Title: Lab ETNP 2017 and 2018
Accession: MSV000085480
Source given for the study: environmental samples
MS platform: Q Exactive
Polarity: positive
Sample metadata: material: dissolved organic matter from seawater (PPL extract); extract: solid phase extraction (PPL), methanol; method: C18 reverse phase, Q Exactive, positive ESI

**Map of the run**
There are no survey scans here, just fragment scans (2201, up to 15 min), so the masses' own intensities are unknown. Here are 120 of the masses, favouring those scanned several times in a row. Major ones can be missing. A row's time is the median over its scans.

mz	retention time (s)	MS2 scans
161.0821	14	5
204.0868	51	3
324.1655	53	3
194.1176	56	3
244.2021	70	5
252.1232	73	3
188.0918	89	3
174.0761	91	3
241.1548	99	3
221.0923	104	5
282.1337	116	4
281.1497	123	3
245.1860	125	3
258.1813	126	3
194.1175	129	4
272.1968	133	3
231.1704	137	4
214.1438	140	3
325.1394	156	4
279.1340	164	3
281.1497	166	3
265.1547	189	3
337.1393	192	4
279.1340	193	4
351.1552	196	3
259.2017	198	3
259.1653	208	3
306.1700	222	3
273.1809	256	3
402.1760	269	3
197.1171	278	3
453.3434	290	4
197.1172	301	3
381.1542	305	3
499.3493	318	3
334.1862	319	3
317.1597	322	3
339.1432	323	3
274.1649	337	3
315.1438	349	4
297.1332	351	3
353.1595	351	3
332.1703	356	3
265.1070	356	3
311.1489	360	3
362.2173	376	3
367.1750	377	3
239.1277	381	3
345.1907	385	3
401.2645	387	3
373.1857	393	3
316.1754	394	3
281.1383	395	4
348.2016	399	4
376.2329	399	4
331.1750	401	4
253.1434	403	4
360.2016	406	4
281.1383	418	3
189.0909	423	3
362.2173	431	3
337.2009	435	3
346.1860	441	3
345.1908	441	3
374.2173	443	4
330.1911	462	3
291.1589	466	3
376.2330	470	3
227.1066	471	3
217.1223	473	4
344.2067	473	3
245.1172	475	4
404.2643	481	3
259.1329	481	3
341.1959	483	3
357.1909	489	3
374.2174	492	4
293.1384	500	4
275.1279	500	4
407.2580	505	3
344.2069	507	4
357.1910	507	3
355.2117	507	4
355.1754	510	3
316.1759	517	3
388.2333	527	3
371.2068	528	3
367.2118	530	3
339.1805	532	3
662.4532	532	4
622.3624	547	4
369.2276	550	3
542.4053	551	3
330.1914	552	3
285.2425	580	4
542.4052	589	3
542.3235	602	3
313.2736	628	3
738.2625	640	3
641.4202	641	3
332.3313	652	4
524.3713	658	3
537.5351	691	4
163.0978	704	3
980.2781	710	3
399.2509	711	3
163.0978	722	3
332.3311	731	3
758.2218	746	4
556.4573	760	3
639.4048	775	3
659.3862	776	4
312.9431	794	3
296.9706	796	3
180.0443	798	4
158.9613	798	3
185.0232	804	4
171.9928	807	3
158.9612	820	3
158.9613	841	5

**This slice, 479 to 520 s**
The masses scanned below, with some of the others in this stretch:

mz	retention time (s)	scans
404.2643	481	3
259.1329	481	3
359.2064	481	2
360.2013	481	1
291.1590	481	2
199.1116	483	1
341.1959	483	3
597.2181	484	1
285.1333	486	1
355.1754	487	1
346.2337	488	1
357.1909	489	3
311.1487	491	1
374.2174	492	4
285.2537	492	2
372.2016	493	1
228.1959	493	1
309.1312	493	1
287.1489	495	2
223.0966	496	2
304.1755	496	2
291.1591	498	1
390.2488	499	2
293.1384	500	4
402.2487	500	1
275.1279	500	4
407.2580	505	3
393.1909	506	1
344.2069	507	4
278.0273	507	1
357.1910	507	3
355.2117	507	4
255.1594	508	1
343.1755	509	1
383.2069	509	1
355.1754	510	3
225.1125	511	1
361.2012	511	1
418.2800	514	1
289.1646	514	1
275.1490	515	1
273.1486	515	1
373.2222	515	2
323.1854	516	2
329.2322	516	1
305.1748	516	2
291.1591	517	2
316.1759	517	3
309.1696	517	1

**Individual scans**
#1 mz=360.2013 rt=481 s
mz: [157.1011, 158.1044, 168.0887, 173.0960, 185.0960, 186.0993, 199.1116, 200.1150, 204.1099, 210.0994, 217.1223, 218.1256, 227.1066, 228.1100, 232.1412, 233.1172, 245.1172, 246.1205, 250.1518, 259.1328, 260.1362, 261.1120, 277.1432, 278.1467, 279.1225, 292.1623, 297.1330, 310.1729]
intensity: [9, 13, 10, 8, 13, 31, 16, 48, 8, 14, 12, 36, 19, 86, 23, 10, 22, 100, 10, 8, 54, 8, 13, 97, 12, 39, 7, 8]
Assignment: Composition C17H30NO7+; not identified further. A better scan would help confirm this. Much of the strong signal is not assigned to this ion.

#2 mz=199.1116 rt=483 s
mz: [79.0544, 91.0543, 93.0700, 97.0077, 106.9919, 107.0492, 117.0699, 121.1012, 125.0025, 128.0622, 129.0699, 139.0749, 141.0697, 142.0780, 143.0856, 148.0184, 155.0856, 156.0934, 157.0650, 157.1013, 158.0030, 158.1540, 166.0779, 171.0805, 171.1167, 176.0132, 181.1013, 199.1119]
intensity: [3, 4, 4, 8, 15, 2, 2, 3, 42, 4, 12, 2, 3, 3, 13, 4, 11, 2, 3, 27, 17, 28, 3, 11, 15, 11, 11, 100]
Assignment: Composition C14H15O+; not identified further.

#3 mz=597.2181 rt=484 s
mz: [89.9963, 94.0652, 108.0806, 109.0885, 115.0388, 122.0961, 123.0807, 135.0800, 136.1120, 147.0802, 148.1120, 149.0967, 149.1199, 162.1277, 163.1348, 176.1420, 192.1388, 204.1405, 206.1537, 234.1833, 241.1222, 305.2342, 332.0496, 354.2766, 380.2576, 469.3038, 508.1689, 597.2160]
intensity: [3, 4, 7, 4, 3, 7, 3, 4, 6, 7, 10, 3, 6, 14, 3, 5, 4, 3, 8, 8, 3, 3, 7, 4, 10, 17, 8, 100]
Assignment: Small ions: 162.1277 C11H16N+, 148.1120 C10H14N+, 136.1120 C9H14N+, 123.0807 C8H11O+, 122.0961 C8H12N+, 115.0388 C5H7O3+, 108.0806 C7H10N+, 94.0652 C6H8N+. Formula: undetermined. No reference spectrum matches.

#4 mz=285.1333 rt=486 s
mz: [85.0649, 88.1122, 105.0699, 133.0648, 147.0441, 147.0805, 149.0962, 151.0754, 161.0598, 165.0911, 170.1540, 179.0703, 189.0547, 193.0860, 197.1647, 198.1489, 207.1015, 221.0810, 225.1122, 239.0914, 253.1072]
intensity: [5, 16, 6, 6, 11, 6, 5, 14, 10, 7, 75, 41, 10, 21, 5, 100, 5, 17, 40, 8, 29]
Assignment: Likely formula C14H20O6 ([M+H]+, ion C14H21O6+).

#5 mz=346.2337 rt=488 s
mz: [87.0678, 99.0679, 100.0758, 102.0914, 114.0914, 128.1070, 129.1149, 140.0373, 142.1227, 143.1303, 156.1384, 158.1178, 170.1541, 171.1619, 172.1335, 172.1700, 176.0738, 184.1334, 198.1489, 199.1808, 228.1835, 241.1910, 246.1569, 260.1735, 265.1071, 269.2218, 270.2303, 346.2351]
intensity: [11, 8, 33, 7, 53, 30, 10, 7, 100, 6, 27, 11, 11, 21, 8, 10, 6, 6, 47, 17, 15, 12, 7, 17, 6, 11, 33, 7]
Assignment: Likely formula C16H31N3O5 ([M+H]+, ion C16H32N3O5+).
Assigned peaks: 100.0758 C5H10NO+; 102.0914 C5H12NO+; 114.0914 C6H12NO+; 128.1070 C7H14NO+; 142.1227 C8H16NO+; 156.1384 C9H18NO+ (loss of C7H14N2O4); 158.1178 C8H16NO2+ (loss of C8H16N2O3); 170.1541 C10H20NO+ (loss of C6H12N2O4); 172.1335 C9H18NO2+ (loss of C7H14N2O3); 172.1700 C10H22NO+ (loss of C6H10N2O4); 184.1334 C10H18NO2+ (loss of C6H14N2O3); 198.1489 C11H20NO2+ (loss of C5H12N2O3); 199.1808 C11H23N2O+ (loss of C5H9NO4); 241.1910 C13H25N2O2+ (loss of C3H7NO3); 269.2218 C15H29N2O2+ (loss of CH3NO3); 346.2351 precursor

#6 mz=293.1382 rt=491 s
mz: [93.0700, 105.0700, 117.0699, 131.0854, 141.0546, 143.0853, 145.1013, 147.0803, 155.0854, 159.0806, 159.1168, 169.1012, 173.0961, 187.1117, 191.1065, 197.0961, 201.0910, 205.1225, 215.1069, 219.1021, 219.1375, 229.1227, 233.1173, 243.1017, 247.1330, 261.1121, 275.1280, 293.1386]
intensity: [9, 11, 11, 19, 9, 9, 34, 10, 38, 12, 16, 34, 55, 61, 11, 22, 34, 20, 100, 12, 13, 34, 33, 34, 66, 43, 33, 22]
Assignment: Composition C16H21O5+; not identified further.
Assigned peaks: 93.0700 C7H9+; 105.0700 C8H9+ (loss of C8H12O5); 117.0699 C9H9+ (loss of C7H12O5); 131.0854 C10H11+ (loss of C6H10O5); 141.0546 C7H9O3+ (loss of C9H12O2); 143.0853 C11H11+ (loss of C5H10O5); 145.1013 C11H13+ (loss of C5H8O5); 147.0803 C10H11O+ (loss of C6H10O4); 155.0854 C12H11+ (loss of C4H10O5); 159.0806 C11H11O+ (loss of C5H10O4); 159.1168 C12H15+ (loss of C4H6O5); 169.1012 C13H13+ (loss of C3H8O5); 173.0961 C12H13O+ (loss of C4H8O4); 187.1117 C13H15O+ (loss of C3H6O4); 191.1065 C12H15O2+ (loss of C4H6O3); 197.0961 C14H13O+; 201.0910 C13H13O2+ (loss of C3H8O3); 205.1225 C13H17O2+ (loss of C3H4O3); 215.1069 C14H15O2+ (loss of C2H6O3); 219.1021 C13H15O3+ (loss of C3H6O2); 219.1375 C14H19O2+ (loss of C2H2O3); 229.1227 C15H17O2+ (loss of CH2O2 + H2O); 233.1173 C14H17O3+ (loss of C2H4O2); 243.1017 C15H15O3+; 247.1330 C15H19O3+ (loss of CH2O2); 261.1121 C15H17O4+ (loss of CH4O); 275.1280 C16H19O4+ (loss of H2O); 293.1386 precursor

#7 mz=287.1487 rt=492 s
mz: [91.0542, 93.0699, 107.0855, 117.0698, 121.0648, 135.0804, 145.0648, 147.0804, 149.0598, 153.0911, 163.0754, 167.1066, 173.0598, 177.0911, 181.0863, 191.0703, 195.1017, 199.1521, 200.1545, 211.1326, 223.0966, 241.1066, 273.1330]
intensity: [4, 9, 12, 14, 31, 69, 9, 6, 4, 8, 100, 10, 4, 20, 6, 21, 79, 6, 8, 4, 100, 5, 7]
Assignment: Likely formula C14H22O6 ([M+H]+, ion C14H23O6+).
Assigned peaks: 91.0542 C7H7+ (loss of C7H16O6); 93.0699 C7H9+ (loss of C7H14O6); 107.0855 C8H11+ (loss of C6H12O6); 117.0698 C9H9+; 121.0648 C8H9O+ (loss of C6H14O5); 135.0804 C9H11O+ (loss of C5H12O5); 145.0648 C10H9O+; 147.0804 C10H11O+; 149.0598 C9H9O2+; 153.0911 C9H13O2+ (loss of C5H10O4); 167.1066 C10H15O2+ (loss of C4H8O4); 173.0598 C11H9O2+; 177.0911 C11H13O2+; 181.0863 C10H13O3+ (loss of C4H10O3); 191.0703 C11H11O3+; 195.1017 C11H15O3+ (loss of C3H8O3); 211.1326 C12H19O3+ (loss of C2H4O3); 223.0966 C12H15O4+; 241.1066 C12H17O5+ (loss of C2H6O); 273.1330 C13H21O6+ (loss of CH2)

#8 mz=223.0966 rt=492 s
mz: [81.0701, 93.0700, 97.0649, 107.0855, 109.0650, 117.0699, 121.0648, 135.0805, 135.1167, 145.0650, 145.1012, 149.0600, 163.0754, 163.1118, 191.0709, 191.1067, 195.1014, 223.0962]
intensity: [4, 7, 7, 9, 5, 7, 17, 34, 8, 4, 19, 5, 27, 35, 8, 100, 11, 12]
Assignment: Composition C12H15O4+; not identified further.
Assigned peaks: 81.0701 C6H9+ (loss of C6H6O4); 93.0700 C7H9+ (loss of C5H6O4); 97.0649 C6H9O+ (loss of C6H6O3); 107.0855 C8H11+ (loss of C4H4O4); 109.0650 C7H9O+ (loss of C5H6O3); 117.0699 C9H9+ (loss of C3H6O4); 121.0648 C8H9O+ (loss of C4H6O3); 135.0805 C9H11O+ (loss of C3H4O3); 135.1167 C10H15+ (loss of C2O4); 145.0650 C10H9O+ (loss of C2H6O3); 145.1012 C11H13+ (loss of CH2O4); 149.0600 C9H9O2+ (loss of C3H6O2); 163.0754 C10H11O2+ (loss of C2H4O2); 191.0709 C11H11O3+ (loss of CH4O); 195.1014 C11H15O3+ (loss of CO); 223.0962 precursor

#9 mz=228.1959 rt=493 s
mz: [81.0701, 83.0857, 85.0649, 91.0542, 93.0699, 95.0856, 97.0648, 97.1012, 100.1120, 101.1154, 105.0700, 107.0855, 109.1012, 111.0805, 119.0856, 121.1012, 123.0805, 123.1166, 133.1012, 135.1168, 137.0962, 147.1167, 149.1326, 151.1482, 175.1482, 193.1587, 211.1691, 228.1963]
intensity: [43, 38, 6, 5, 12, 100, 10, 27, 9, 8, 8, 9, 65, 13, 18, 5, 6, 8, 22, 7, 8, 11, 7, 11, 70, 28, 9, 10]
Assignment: Composition C13H26NO2+; not identified further.
Assigned peaks: 81.0701 C6H9+ (loss of C7H17NO2); 83.0857 C6H11+ (loss of C7H15NO2); 85.0649 C5H9O+ (loss of C8H17NO); 91.0542 C7H7+; 93.0699 C7H9+; 95.0856 C7H11+ (loss of C6H15NO2); 97.0648 C6H9O+ (loss of C7H17NO); 97.1012 C7H13+ (loss of C6H13NO2); 100.1120 C6H14N+ (loss of C7H12O2); 105.0700 C8H9+; 107.0855 C8H11+; 109.1012 C8H13+ (loss of C5H13NO2); 111.0805 C7H11O+ (loss of C6H15NO); 119.0856 C9H11+; 121.1012 C9H13+; 123.0805 C8H11O+; 123.1166 C9H15+ (loss of C4H11NO2); 133.1012 C10H13+; 135.1168 C10H15+; 147.1167 C11H15+; 149.1326 C11H17+; 151.1482 C11H19+ (loss of C2H7NO2); 175.1482 C13H19+ (loss of 2 H2O + NH3); 193.1587 C13H21O+ (loss of H2O + NH3); 211.1691 C13H23O2+ (loss of NH3); 228.1963 precursor

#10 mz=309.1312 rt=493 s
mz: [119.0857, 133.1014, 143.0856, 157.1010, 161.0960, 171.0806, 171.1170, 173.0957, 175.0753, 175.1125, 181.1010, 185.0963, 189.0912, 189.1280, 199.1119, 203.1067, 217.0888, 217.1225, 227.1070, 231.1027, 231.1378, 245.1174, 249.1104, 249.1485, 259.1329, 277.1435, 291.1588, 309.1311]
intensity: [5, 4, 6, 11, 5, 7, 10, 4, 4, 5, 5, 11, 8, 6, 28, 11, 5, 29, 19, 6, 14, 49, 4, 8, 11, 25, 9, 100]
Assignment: Comes out with scan 7, and the two masses fit one molecule, C14H22O6, as [M+H]+ there and [M+Na]+ here. That would make the ion C14H22NaO6+.

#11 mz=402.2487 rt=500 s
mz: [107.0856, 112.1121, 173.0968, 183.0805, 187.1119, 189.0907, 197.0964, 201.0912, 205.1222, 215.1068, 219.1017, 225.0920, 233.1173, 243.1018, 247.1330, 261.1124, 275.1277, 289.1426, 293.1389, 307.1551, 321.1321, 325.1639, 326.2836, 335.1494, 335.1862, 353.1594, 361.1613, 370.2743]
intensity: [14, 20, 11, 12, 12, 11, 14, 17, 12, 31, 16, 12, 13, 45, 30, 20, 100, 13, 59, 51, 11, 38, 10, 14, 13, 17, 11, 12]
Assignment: Best ion formula, uncertain: C20H36NO7+.

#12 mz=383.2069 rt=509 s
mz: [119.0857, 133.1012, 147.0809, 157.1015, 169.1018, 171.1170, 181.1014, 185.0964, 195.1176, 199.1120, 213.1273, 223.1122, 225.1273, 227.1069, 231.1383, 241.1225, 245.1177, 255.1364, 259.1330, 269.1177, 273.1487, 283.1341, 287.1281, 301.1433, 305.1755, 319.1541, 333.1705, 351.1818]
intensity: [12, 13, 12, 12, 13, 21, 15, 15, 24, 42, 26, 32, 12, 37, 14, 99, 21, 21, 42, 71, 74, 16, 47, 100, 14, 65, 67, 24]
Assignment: Best ion formula, uncertain: C20H31O7+.
Assigned peaks: 119.0857 C9H11+; 133.1012 C10H13+; 147.0809 C10H11O+; 157.1015 C12H13+; 169.1018 C13H13+; 171.1170 C13H15+; 181.1014 C14H13+; 185.0964 C13H13O+; 195.1176 C15H15+; 199.1120 C14H15O+; 231.1383 C15H19O2+ (loss of C5H12O5); 269.1177 C17H17O3+; 273.1487 C17H21O3+; 287.1281 C17H19O4+; 301.1433 C18H21O4+; 305.1755 C18H25O4+ (loss of C2H6O3); 319.1541 C18H23O5+; 333.1705 C19H25O5+

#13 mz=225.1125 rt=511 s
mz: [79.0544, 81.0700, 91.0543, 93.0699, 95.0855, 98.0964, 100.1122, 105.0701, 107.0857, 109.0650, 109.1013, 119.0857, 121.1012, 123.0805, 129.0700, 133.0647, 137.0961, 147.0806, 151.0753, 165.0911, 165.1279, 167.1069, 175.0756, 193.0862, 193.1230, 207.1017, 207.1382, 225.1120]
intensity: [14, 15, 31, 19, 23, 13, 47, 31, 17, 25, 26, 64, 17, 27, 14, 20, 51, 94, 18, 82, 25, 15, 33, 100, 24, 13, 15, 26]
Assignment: Likely formula C12H16O4 ([M+H]+, ion C12H17O4+).
Assigned peaks: 79.0544 C6H7+ (loss of C6H10O4); 81.0700 C6H9+ (loss of C6H8O4); 91.0543 C7H7+ (loss of C5H10O4); 93.0699 C7H9+ (loss of C5H8O4); 95.0855 C7H11+ (loss of C5H6O4); 105.0701 C8H9+ (loss of C4H8O4); 107.0857 C8H11+ (loss of C4H6O4); 109.0650 C7H9O+ (loss of C5H8O3); 109.1013 C8H13+ (loss of C4H4O4); 119.0857 C9H11+ (loss of C3H6O4); 121.1012 C9H13+ (loss of C3H4O4); 123.0805 C8H11O+ (loss of C4H6O3); 129.0700 C10H9+; 133.0647 C9H9O+ (loss of C3H8O3); 137.0961 C9H13O+ (loss of C3H4O3); 147.0806 C10H11O+ (loss of C2H6O3); 151.0753 C9H11O2+ (loss of C3H6O2); 165.0911 C10H13O2+ (loss of C2H4O2); 167.1069 C10H15O2+ (loss of C2H2O2); 175.0756 C11H11O2+; 193.0862 C11H13O3+ (loss of CH4O); 207.1017 C12H15O3+ (loss of H2O); 225.1120 precursor

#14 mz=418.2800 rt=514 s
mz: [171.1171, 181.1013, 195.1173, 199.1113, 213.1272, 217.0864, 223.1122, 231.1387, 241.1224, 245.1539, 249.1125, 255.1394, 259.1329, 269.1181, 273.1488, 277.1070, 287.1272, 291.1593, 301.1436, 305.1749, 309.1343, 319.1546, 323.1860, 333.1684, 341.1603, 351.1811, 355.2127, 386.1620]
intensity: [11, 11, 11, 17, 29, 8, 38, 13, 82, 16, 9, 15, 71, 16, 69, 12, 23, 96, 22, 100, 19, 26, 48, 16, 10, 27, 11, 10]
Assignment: Small ions: 171.1171 C13H15+. Formula candidates: C21H40NO7+, score 0.14. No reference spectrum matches.

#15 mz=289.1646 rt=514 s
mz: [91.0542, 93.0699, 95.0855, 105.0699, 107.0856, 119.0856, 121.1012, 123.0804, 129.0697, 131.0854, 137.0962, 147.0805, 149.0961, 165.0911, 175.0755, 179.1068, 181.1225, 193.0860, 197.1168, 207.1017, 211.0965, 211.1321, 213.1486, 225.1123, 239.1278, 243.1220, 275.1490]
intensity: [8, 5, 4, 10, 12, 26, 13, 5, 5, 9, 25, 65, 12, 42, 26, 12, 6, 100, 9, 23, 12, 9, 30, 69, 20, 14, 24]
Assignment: Tentatively trimethyl octane-1,1,8-tricarboxylate, COC(=O)CCCCCCCC(C(=O)OC)C(=O)OC or a related isomer (C14H24O6, [M+H]+).
Assigned peaks: 91.0542 C7H7+; 93.0699 C7H9+ (loss of C7H16O6); 95.0855 C7H11+ (loss of C7H14O6); 105.0699 C8H9+; 107.0856 C8H11+ (loss of C6H14O6); 119.0856 C9H11+; 121.1012 C9H13+ (loss of C5H12O6); 123.0804 C8H11O+ (loss of C6H14O5); 129.0697 C10H9+; 131.0854 C10H11+; 137.0962 C9H13O+ (loss of C5H12O5); 147.0805 C10H11O+; 149.0961 C10H13O+; 175.0755 C11H11O2+; 179.1068 C11H15O2+; 181.1225 C11H17O2+ (loss of C3H8O4); 193.0860 C11H13O3+; 197.1168 C11H17O3+ (loss of C3H8O3); 207.1017 C12H15O3+; 211.0965 C11H15O4+; 211.1321 C12H19O3+ (loss of C2H6O3); 213.1486 C12H21O3+ (loss of C2H4O3); 225.1123 C12H17O4+; 239.1278 C13H19O4+; 243.1220 C12H19O5+ (loss of C2H6O); 275.1490 C13H23O6+ (loss of CH2)
Ranked candidates for C14H24O6 [M+H]+: trimethyl octane-1,1,8-tricarboxylate, COC(=O)CCCCCCCC(C(=O)OC)C(=O)OC (13%); not listed (87%)

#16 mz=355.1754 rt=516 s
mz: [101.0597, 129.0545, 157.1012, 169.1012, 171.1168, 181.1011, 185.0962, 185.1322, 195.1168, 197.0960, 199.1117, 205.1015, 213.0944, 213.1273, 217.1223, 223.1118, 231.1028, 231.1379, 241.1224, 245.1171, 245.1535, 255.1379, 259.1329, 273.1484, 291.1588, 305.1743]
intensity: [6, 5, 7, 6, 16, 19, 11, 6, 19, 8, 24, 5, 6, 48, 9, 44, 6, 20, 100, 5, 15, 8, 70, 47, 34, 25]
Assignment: Likely formula C18H26O7 ([M+H]+, ion C18H27O7+).
Assigned peaks: 101.0597 C5H9O2+; 129.0545 C6H9O3+; 157.1012 C12H13+ (loss of C6H14O7); 169.1012 C13H13+; 171.1168 C13H15+ (loss of C5H12O7); 181.1011 C14H13+; 185.0962 C13H13O+; 185.1322 C14H17+ (loss of C4H10O7); 195.1168 C15H15+; 205.1015 C16H13+; 213.1273 C15H17O+; 217.1223 C14H17O2+ (loss of C4H10O5); 223.1118 C16H15O+; 231.1379 C15H19O2+ (loss of C3H8O5); 241.1224 C16H17O2+; 245.1171 C15H17O3+; 245.1535 C16H21O2+ (loss of C2H6O5); 255.1379 C17H19O2+; 259.1329 C16H19O3+; 273.1484 C17H21O3+; 291.1588 C17H23O4+ (loss of CH2O2 + H2O)

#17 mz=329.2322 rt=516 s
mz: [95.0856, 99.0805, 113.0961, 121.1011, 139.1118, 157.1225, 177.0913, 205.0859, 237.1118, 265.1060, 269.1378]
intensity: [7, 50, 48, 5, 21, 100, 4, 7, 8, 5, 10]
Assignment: Best ion formula, uncertain: C18H33O5+.
Assigned peaks: 95.0856 C7H11+; 99.0805 C6H11O+; 113.0961 C7H13O+; 121.1011 C9H13+; 139.1118 C9H15O+ (loss of C9H18O4); 157.1225 C9H17O2+ (loss of C9H16O3); 177.0913 C11H13O2+

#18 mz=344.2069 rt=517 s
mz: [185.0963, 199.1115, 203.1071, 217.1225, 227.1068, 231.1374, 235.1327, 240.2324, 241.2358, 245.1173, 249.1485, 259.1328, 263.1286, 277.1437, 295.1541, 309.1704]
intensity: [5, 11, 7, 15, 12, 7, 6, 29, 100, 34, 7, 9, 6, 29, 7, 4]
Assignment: Composition C17H30NO6+; not identified further. A better scan would help confirm this.
Assigned peaks: 185.0963 C13H13O+; 199.1115 C14H15O+; 217.1225 C14H17O2+; 227.1068 C15H15O2+; 231.1374 C15H19O2+; 235.1327 C14H19O3+; 245.1173 C15H17O3+; 249.1485 C15H21O3+; 259.1328 C16H19O3+; 263.1286 C15H19O4+; 277.1437 C16H21O4+; 295.1541 C16H23O5+; 309.1704 C17H25O5+ (loss of H2O + NH3)

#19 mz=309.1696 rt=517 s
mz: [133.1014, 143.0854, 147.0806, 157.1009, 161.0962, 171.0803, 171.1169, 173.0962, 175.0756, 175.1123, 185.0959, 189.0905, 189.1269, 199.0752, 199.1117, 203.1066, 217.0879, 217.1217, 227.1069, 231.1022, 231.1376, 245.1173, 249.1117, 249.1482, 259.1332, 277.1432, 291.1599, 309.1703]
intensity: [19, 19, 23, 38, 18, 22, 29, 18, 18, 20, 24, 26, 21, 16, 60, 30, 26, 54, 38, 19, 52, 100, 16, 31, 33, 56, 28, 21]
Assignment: Likely formula C17H24O5 ([M+H]+, ion C17H25O5+).
Assigned peaks: 133.1014 C10H13+ (loss of C7H12O5); 143.0854 C11H11+ (loss of C6H14O5); 147.0806 C10H11O+ (loss of C7H14O4); 157.1009 C12H13+ (loss of C5H12O5); 161.0962 C11H13O+ (loss of C6H12O4); 171.1169 C13H15+ (loss of C4H10O5); 173.0962 C12H13O+ (loss of C5H12O4); 175.0756 C11H11O2+ (loss of C6H14O3); 175.1123 C12H15O+ (loss of C5H10O4); 189.0905 C12H13O2+ (loss of C5H12O3); 189.1269 C13H17O+ (loss of C4H8O4); 199.1117 C14H15O+; 203.1066 C13H15O2+ (loss of C4H10O3); 217.1217 C14H17O2+ (loss of C3H8O3); 227.1069 C15H15O2+; 231.1022 C14H15O3+; 231.1376 C15H19O2+ (loss of C2H6O3); 245.1173 C15H17O3+; 249.1117 C14H17O4+ (loss of C3H8O); 249.1482 C15H21O3+ (loss of C2H4O2); 259.1332 C16H19O3+; 277.1432 C16H21O4+ (loss of CH4O); 291.1599 C17H23O4+ (loss of H2O); 309.1703 precursor

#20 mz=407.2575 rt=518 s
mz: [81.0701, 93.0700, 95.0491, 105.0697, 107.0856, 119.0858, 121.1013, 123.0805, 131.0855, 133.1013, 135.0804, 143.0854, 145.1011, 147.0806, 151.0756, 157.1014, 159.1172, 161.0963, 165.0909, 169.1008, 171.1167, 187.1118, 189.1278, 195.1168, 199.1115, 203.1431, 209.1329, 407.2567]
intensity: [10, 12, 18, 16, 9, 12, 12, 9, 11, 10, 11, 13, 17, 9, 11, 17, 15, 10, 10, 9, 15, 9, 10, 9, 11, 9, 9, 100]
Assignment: Best ion formula, uncertain: C27H35O3+.
Assigned peaks: 81.0701 C6H9+; 93.0700 C7H9+; 95.0491 C6H7O+; 105.0697 C8H9+; 107.0856 C8H11+; 119.0858 C9H11+; 121.1013 C9H13+; 123.0805 C8H11O+; 131.0855 C10H11+; 133.1013 C10H13+; 135.0804 C9H11O+; 143.0854 C11H11+; 145.1011 C11H13+; 147.0806 C10H11O+; 151.0756 C9H11O2+; 157.1014 C12H13+; 159.1172 C12H15+; 161.0963 C11H13O+; 165.0909 C10H13O2+; 169.1008 C13H13+; 171.1167 C13H15+; 187.1118 C13H15O+; 189.1278 C13H17O+; 195.1168 C15H15+; 199.1115 C14H15O+; 203.1431 C14H19O+; 209.1329 C16H17+ (loss of C11H18O3); 407.2567 precursor

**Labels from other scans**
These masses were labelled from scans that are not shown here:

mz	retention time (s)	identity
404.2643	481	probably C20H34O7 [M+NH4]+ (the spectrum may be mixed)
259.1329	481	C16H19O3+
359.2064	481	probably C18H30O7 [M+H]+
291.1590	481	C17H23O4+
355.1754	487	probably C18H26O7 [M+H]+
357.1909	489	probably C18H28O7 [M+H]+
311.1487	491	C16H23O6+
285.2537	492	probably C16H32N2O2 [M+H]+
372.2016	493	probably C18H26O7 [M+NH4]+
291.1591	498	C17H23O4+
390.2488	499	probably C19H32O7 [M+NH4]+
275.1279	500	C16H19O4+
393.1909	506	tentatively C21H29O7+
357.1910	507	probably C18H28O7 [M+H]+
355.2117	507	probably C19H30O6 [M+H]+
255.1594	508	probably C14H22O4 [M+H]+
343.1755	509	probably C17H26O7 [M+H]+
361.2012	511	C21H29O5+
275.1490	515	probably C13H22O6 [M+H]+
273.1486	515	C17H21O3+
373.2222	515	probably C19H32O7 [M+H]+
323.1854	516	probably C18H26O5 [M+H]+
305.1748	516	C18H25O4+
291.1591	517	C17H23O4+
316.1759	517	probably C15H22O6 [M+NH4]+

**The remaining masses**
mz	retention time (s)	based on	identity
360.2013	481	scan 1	probably C17H30NO7+ (the spectrum may be mixed)
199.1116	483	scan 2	probably C14H15O+
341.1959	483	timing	probably [M+H-H2O]+ of the molecule that gives 359.2064 (C18H30O7)
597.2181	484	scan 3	unassigned
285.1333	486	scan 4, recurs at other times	probably C14H20O6 [M+H]+ (perhaps background, or a peak's tail)
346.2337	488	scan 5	probably C16H31N3O5 [M+H]+
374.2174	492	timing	probably [M+NH4]+ of the molecule that gives 357.1909 (C18H28O7)
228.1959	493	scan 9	C13H26NO2+
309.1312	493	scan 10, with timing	probably [M+Na]+ of the molecule that gives 287.1489 (C14H22O6)
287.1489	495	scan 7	probably C14H22O6 [M+H]+
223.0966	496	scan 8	C12H15O4+
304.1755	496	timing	probably [M+NH4]+ of the molecule that gives 287.1489 (C14H22O6)
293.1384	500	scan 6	C16H21O5+
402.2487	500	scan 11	tentatively C20H36NO7+
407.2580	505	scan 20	tentatively C27H35O3+
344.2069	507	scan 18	probably C17H30NO6+
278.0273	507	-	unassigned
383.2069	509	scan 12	tentatively C20H31O7+
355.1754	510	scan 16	probably C18H26O7 [M+H]+
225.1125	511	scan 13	probably C12H16O4 [M+H]+
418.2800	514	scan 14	unassigned
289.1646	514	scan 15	tentatively trimethyl octane-1,1,8-tricarboxylate or an isomer, C14H24O6 [M+H]+, usually a lab contaminant
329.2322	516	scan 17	tentatively C18H33O5+
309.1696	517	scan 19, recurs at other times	probably C17H24O5 [M+H]+ (perhaps background, or a peak's tail)

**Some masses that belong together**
- At 481 s, 2 masses probably come from one molecule, C18H30O7: 359.2064 [M+H]+ and 341.1959 [M+H-H2O]+.
- At 489 s, 2 masses probably come from one molecule, C18H28O7: 357.1909 [M+H]+ and 374.2174 [M+NH4]+.
- At 495 s, 3 masses probably come from one molecule, C14H22O6: 287.1489 [M+H]+, 309.1312 [M+Na]+ and 304.1755 [M+NH4]+.